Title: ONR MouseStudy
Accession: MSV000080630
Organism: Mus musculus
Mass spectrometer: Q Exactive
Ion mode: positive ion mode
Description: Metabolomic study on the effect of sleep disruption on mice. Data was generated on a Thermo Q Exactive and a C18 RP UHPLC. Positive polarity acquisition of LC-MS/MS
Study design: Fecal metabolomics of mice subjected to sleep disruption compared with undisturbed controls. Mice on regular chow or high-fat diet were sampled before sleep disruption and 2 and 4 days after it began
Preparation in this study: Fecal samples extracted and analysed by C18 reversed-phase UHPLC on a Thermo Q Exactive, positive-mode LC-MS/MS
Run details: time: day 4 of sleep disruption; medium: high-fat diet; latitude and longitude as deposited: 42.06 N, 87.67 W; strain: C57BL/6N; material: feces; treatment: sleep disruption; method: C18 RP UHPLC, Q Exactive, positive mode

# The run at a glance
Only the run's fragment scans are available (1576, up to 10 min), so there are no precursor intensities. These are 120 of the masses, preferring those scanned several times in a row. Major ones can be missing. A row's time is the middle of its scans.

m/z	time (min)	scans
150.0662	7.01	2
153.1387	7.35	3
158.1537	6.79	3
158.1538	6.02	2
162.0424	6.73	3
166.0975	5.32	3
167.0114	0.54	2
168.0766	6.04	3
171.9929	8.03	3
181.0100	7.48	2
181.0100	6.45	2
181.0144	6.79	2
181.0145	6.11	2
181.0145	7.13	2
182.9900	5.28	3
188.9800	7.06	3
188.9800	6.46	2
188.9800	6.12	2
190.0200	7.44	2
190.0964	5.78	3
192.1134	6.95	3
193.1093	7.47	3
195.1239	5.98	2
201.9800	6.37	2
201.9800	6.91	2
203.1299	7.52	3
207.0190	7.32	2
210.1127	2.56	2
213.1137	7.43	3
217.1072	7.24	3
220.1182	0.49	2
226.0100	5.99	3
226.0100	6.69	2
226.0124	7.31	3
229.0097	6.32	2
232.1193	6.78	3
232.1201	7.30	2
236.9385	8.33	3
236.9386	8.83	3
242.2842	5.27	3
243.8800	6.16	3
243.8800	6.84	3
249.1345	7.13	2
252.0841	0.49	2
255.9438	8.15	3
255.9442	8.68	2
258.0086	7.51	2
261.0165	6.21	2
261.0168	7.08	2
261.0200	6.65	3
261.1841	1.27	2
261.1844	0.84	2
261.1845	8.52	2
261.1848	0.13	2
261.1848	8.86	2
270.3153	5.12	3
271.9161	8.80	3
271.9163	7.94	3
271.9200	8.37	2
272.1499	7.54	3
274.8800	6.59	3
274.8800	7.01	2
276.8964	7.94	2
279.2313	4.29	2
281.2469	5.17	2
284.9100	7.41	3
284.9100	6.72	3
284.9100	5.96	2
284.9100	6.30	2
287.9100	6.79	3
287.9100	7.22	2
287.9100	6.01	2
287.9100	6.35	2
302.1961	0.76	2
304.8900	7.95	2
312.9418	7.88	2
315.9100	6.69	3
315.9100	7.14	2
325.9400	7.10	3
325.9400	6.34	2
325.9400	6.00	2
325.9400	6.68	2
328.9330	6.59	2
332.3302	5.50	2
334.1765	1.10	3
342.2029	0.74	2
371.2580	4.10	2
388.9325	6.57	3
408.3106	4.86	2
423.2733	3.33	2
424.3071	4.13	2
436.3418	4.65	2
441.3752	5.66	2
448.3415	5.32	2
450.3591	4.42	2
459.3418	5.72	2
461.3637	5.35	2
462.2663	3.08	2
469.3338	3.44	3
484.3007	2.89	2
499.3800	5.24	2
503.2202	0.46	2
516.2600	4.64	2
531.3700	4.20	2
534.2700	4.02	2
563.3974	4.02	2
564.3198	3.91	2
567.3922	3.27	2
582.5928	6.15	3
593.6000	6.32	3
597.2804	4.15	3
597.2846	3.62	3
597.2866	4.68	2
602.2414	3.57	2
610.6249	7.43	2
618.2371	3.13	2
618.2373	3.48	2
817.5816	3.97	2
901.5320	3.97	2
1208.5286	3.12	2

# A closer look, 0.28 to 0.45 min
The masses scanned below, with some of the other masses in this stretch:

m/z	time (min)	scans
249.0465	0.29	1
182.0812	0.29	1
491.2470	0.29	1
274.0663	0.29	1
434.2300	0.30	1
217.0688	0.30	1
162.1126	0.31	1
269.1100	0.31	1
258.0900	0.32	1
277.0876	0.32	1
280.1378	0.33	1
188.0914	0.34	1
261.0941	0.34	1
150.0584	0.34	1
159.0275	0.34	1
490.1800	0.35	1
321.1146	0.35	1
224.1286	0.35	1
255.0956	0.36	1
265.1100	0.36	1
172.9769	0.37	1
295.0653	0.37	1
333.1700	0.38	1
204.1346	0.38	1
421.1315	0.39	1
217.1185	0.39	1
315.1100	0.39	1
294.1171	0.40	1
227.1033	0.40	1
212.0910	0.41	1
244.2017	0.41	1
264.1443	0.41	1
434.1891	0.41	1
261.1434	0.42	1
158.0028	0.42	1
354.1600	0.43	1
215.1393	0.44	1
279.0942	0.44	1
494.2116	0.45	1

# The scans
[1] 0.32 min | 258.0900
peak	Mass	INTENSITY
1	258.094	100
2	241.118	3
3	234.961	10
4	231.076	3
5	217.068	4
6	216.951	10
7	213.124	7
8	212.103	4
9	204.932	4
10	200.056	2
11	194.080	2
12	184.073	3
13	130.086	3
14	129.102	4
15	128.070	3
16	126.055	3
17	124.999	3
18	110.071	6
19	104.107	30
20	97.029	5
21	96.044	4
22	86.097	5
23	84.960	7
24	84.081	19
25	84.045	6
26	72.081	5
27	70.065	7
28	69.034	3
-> Fragments with one fitting formula: 104.107 C5H14NO+, 86.097 C5H12N+, 84.081 C5H10N+, 84.045 C4H6NO+, 70.065 C4H8N+. Commonly read as 104.107 (choline), 84.081 (lysine or pipecolate immonium), 84.045 (glutamate or glutamine fragment), though other structures fit. No formula scored well. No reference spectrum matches.

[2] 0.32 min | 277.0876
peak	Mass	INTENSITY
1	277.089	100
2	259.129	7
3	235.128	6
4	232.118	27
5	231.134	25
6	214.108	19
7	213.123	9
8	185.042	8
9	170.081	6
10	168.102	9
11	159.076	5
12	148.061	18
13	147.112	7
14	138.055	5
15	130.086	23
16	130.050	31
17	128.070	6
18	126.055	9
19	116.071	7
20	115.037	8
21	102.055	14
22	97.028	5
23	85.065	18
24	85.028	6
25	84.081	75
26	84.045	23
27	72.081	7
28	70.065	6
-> Fragments with one fitting formula: 102.055 C4H8NO2+, 85.065 C5H9O+, 85.028 C4H5O2+, 72.081 C4H10N+, 70.065 C4H8N+. No formula scored well. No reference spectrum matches.

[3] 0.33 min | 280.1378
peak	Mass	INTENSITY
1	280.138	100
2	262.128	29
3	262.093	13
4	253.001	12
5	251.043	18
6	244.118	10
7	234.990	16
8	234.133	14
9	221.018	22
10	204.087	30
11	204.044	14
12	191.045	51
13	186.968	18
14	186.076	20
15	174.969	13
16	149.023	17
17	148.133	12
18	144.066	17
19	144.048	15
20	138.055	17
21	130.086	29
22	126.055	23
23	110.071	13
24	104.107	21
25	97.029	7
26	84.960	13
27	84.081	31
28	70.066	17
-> Losses from the precursor: H2O to 262.128, CH2O2 to 234.133. C11H22NO7+; most likely C11H21NO7 as [M+H]+. No structure assigned. Class: Carboxylic acids and derivatives. This scan alone may not settle the call.
Possible structures for C11H21NO7 [M+H]+ (probability):
N-(1-Deoxy-1-fructosyl)valine, CC(C)C(NCC1(O)OC(CO)C(O)C1O)C(=O)O (0.09)
CC(C)C(NCC(=O)C(O)C(O)C(O)CO)C(=O)O (0.07)
N-(1-deoxy-fructopyranos-1-yl)-valine betaine, CC(C)C(NCC1(O)OCC(O)C(O)C1O)C(=O)O (0.06)
none of these (0.78)

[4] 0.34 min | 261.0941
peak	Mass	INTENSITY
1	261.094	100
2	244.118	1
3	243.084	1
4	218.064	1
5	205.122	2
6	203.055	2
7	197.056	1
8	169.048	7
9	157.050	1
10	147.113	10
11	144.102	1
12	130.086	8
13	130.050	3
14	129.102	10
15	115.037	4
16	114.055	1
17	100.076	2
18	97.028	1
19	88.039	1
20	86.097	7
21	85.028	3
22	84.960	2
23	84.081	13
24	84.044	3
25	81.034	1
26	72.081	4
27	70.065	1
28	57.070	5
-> Losses from the precursor: C6H10O4 to 115.037. Fragments with one fitting formula: 130.050 C5H8NO3+, 86.097 C5H12N+, 84.081 C5H10N+, 84.044 C4H6NO+, 57.070 C4H9+. Commonly read as 86.097 (leucine or isoleucine immonium), 84.081 (lysine or pipecolate immonium), 84.044 (glutamate or glutamine fragment), though other structures fit. No formula scored well. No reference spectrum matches.

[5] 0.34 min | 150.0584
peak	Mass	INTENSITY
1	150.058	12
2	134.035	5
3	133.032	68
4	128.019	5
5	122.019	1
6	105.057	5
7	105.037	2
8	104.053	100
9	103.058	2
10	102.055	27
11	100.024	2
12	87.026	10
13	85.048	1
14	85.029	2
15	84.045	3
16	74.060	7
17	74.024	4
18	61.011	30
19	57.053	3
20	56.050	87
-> Putatively Methionine (C5H11NO2S, [M+H]+): CSCCC(N)C(=O)O. Belongs to Organic acids and derivatives > Carboxylic acids and derivatives.

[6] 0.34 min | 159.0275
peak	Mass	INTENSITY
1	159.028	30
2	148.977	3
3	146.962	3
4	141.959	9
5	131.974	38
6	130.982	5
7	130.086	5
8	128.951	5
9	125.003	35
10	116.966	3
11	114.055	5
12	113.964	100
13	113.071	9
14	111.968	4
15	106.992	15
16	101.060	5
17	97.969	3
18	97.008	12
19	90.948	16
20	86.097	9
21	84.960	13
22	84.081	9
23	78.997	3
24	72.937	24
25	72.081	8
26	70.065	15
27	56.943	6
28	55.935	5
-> Likely inorganic or metal-containing ion.

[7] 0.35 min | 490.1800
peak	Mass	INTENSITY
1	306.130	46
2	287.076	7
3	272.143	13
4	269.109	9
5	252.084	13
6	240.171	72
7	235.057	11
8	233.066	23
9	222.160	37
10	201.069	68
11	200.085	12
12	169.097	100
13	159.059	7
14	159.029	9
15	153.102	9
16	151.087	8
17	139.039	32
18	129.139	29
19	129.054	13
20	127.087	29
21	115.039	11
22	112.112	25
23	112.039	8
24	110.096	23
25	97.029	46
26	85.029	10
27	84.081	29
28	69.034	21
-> Fragments with one fitting formula: 129.139 C7H17N2+, 112.112 C7H14N+, 110.096 C7H12N+, 97.029 C5H5O2+, 84.081 C5H10N+. Commonly read as 84.081 (lysine or pipecolate immonium), though other structures fit. No formula scored well. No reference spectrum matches.

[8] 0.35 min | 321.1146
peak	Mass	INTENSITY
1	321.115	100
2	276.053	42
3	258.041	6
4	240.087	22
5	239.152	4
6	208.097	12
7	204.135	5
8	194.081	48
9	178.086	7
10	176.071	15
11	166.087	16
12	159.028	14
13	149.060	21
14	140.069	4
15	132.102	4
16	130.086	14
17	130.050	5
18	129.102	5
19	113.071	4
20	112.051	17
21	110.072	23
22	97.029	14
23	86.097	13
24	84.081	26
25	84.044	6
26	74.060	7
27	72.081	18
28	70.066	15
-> Fragments with one fitting formula: 112.051 C4H6N3O+, 97.029 C5H5O2+, 84.081 C5H10N+, 72.081 C4H10N+, 70.066 C4H8N+. Commonly read as 84.081 (lysine or pipecolate immonium), 70.066 (proline immonium), though other structures fit. No formula scored well. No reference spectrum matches.

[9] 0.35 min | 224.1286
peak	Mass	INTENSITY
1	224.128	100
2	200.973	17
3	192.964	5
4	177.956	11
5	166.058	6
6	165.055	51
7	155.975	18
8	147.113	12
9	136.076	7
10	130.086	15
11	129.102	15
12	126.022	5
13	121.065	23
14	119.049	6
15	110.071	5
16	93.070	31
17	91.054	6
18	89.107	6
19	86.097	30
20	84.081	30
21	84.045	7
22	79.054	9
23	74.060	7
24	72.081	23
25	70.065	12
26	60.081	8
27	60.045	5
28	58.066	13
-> Losses from the precursor: C3H9N to 165.055. The ion is C12H18NO3+. This scan alone may not settle the call.

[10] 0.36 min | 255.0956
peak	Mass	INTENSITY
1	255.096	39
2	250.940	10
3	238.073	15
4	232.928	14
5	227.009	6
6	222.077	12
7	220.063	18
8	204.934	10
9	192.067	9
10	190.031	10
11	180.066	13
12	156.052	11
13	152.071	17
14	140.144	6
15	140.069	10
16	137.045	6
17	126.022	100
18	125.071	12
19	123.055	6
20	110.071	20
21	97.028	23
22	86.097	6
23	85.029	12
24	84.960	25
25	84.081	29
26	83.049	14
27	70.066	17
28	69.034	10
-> The ion is C9H16N2NaO5+. Another ion of the same compound would help confirm this.

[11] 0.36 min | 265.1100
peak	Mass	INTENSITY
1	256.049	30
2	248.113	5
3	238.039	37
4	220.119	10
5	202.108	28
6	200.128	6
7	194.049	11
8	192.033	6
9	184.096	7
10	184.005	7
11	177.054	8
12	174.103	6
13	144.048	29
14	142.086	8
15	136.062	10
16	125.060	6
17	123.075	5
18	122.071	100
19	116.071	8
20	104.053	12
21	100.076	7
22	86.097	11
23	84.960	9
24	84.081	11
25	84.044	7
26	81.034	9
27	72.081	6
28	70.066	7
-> The ion is C12H17N4OS+. Class: Diazines.

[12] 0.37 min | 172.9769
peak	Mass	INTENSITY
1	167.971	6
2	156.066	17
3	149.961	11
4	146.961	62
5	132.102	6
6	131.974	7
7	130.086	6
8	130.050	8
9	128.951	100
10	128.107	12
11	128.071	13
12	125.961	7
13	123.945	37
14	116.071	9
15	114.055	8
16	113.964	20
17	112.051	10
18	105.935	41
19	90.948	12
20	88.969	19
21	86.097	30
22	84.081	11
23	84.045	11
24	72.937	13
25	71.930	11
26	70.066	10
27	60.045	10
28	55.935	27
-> Likely inorganic or metal-containing ion.

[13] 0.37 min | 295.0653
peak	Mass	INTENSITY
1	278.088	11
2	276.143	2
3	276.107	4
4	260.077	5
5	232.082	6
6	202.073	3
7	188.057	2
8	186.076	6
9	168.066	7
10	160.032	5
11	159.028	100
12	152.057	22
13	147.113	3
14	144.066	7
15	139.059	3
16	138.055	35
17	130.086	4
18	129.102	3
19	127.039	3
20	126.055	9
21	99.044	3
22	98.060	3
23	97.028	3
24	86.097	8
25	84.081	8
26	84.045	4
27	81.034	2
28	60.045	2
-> Fragments with one fitting formula: 144.066 C6H10NO3+, 86.097 C5H12N+, 84.081 C5H10N+. No formula scored well. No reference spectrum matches.

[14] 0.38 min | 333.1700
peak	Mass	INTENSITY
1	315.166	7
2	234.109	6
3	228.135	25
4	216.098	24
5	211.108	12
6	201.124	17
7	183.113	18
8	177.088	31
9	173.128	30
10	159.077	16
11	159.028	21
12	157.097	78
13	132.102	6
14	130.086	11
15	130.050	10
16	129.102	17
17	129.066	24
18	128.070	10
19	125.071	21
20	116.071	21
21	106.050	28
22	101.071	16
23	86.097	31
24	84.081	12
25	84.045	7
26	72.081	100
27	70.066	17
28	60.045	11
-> Fragments with one fitting formula: 157.097 C7H13N2O2+, 129.066 C5H9N2O2+, 106.050 C3H8NO3+, 86.097 C5H12N+, 72.081 C4H10N+. Commonly read as 86.097 (leucine or isoleucine immonium), though other structures fit. No formula scored well. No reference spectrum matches.

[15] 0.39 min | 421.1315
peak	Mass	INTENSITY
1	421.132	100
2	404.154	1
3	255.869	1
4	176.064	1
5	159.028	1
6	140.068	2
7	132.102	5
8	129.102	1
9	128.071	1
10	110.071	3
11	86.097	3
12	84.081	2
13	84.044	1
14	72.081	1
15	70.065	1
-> Fragments with one fitting formula: 132.102 C6H14NO2+, 110.071 C5H8N3+, 86.097 C5H12N+, 84.081 C5H10N+, 72.081 C4H10N+. Commonly read as 110.071 (histidine immonium), 86.097 (leucine or isoleucine immonium), 84.081 (lysine or pipecolate immonium), though other structures fit. No formula scored well. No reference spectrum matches.

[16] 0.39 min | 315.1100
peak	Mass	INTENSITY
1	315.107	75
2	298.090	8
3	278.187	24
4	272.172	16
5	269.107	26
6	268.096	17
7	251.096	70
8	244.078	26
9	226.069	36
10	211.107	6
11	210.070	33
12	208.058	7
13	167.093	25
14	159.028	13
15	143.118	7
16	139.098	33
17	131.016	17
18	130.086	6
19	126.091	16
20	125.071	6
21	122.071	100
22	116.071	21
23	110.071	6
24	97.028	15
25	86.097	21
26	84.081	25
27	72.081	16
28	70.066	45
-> Fragments with one fitting formula: 116.071 C5H10NO2+, 86.097 C5H12N+, 84.081 C5H10N+, 72.081 C4H10N+, 70.066 C4H8N+. Commonly read as 86.097 (leucine or isoleucine immonium), 84.081 (lysine or pipecolate immonium), 70.066 (proline immonium), though other structures fit. No formula scored well. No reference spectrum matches.

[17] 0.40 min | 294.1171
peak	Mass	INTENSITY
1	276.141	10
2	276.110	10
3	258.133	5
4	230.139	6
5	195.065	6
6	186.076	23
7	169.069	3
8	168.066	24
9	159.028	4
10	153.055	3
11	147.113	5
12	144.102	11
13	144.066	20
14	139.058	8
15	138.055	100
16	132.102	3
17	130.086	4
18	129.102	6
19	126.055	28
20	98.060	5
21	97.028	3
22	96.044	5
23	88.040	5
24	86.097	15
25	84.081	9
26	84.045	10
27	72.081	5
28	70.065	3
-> Fragments: 168.066 C8H10NO3+, 138.055 C7H8NO2+, 126.055 C6H8NO2+. [M+H]+ of C11H19NO8; best candidate, uncertain: N-Acetylmuramic Acid, CC(=O)NC1C(O)OC(CO)C(O)C1OC(C)C(=O)O. Class: Organooxygen compounds.
Possible structures for C11H19NO8 [M+H]+ (probability):
N-Acetylmuramic Acid, CC(=O)NC1C(O)OC(CO)C(O)C1OC(C)C(=O)O (0.68)
none of these (0.32)

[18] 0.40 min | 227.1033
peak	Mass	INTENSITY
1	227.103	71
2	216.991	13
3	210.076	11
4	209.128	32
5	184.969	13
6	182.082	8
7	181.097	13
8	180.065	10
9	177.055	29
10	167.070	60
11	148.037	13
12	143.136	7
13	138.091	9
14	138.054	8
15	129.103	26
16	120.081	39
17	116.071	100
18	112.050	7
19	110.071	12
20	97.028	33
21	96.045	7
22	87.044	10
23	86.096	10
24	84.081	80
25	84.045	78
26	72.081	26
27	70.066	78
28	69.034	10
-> Losses from the precursor: NH3 to 210.076, CH2O2 to 181.097. C10H15N2O4+; most likely C10H14N2O4 as [M+H]+. No structure assigned. Class: Carboxylic acids and derivatives.

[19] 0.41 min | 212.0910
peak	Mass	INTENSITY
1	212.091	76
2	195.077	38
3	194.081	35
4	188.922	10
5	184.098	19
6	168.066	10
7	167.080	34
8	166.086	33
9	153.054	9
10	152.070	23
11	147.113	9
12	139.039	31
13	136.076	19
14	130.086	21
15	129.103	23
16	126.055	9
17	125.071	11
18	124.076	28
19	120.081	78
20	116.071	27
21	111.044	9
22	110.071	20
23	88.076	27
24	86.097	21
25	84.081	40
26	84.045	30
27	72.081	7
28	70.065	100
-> The ion is C10H14NO4+.

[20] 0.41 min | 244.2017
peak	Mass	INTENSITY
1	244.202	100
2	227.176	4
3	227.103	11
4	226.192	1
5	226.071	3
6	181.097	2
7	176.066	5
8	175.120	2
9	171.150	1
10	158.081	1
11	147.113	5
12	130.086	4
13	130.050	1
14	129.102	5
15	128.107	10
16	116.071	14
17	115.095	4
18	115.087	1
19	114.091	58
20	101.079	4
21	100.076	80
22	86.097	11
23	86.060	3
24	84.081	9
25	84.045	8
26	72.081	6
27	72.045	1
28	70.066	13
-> The ion is C12H26N3O2+. Class: Carboxylic acids and derivatives.

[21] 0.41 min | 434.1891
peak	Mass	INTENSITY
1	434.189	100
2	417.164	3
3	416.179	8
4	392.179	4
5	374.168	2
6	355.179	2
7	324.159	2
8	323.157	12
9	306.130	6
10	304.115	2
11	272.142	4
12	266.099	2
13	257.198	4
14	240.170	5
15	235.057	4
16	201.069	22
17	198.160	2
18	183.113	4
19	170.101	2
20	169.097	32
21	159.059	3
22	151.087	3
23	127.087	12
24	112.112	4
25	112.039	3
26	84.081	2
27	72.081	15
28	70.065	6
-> Losses from the precursor: H2O to 416.179, C2H2O to 392.179. C17H32N5O4S2+; most likely C17H31N5O4S2 as [M+H]+. No structure assigned. Class: Carboxylic acids and derivatives.

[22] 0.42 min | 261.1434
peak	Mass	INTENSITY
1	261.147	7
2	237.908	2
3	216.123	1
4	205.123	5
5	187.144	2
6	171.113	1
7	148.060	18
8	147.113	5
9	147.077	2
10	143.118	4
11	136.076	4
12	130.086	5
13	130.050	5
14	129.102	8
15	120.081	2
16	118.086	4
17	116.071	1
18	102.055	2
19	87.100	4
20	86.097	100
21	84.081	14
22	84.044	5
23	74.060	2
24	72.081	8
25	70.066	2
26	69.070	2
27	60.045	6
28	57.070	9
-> Neutral formula C11H20N2O5 ([M+H]+); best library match Leu-Glu, SMILES CC(C)CC(N)C(=O)NC(CCC(=O)O)C(=O)O. No standard was run, so an isomer is possible. Class: Organic acids and derivatives > Carboxylic acids and derivatives.

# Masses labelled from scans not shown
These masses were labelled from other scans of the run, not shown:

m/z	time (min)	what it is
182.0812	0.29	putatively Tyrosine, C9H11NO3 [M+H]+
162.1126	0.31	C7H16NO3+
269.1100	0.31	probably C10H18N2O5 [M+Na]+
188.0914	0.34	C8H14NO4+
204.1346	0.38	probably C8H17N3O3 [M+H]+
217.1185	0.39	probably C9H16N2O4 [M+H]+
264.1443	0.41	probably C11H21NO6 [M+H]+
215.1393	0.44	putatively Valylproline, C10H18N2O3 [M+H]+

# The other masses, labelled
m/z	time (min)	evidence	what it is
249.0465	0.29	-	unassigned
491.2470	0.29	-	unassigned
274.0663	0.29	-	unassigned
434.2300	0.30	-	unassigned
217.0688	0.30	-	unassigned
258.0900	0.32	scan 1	unassigned
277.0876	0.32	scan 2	unassigned
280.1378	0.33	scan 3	probably C11H21NO7 [M+H]+
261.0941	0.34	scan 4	unassigned
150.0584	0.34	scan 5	putatively Methionine, C5H11NO2S [M+H]+
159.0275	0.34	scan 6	probably an inorganic or metal-containing ion
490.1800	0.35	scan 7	unassigned
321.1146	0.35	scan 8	unassigned
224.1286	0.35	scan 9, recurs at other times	probably C12H18NO3+ (perhaps background, or a peak's tail)
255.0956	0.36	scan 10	probably C9H16N2NaO5+
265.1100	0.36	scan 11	C12H17N4OS+
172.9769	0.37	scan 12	probably an inorganic or metal-containing ion
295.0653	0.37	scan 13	unassigned
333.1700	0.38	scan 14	unassigned
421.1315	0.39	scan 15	unassigned
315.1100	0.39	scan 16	unassigned
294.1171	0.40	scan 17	tentatively N-Acetylmuramic Acid, C11H19NO8 [M+H]+
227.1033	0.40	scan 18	probably C10H14N2O4 [M+H]+
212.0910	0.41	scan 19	C10H14NO4+
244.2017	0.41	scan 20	C12H26N3O2+
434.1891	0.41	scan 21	probably C17H31N5O4S2 [M+H]+
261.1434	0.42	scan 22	putatively Leu-Glu or an isomer, C11H20N2O5 [M+H]+
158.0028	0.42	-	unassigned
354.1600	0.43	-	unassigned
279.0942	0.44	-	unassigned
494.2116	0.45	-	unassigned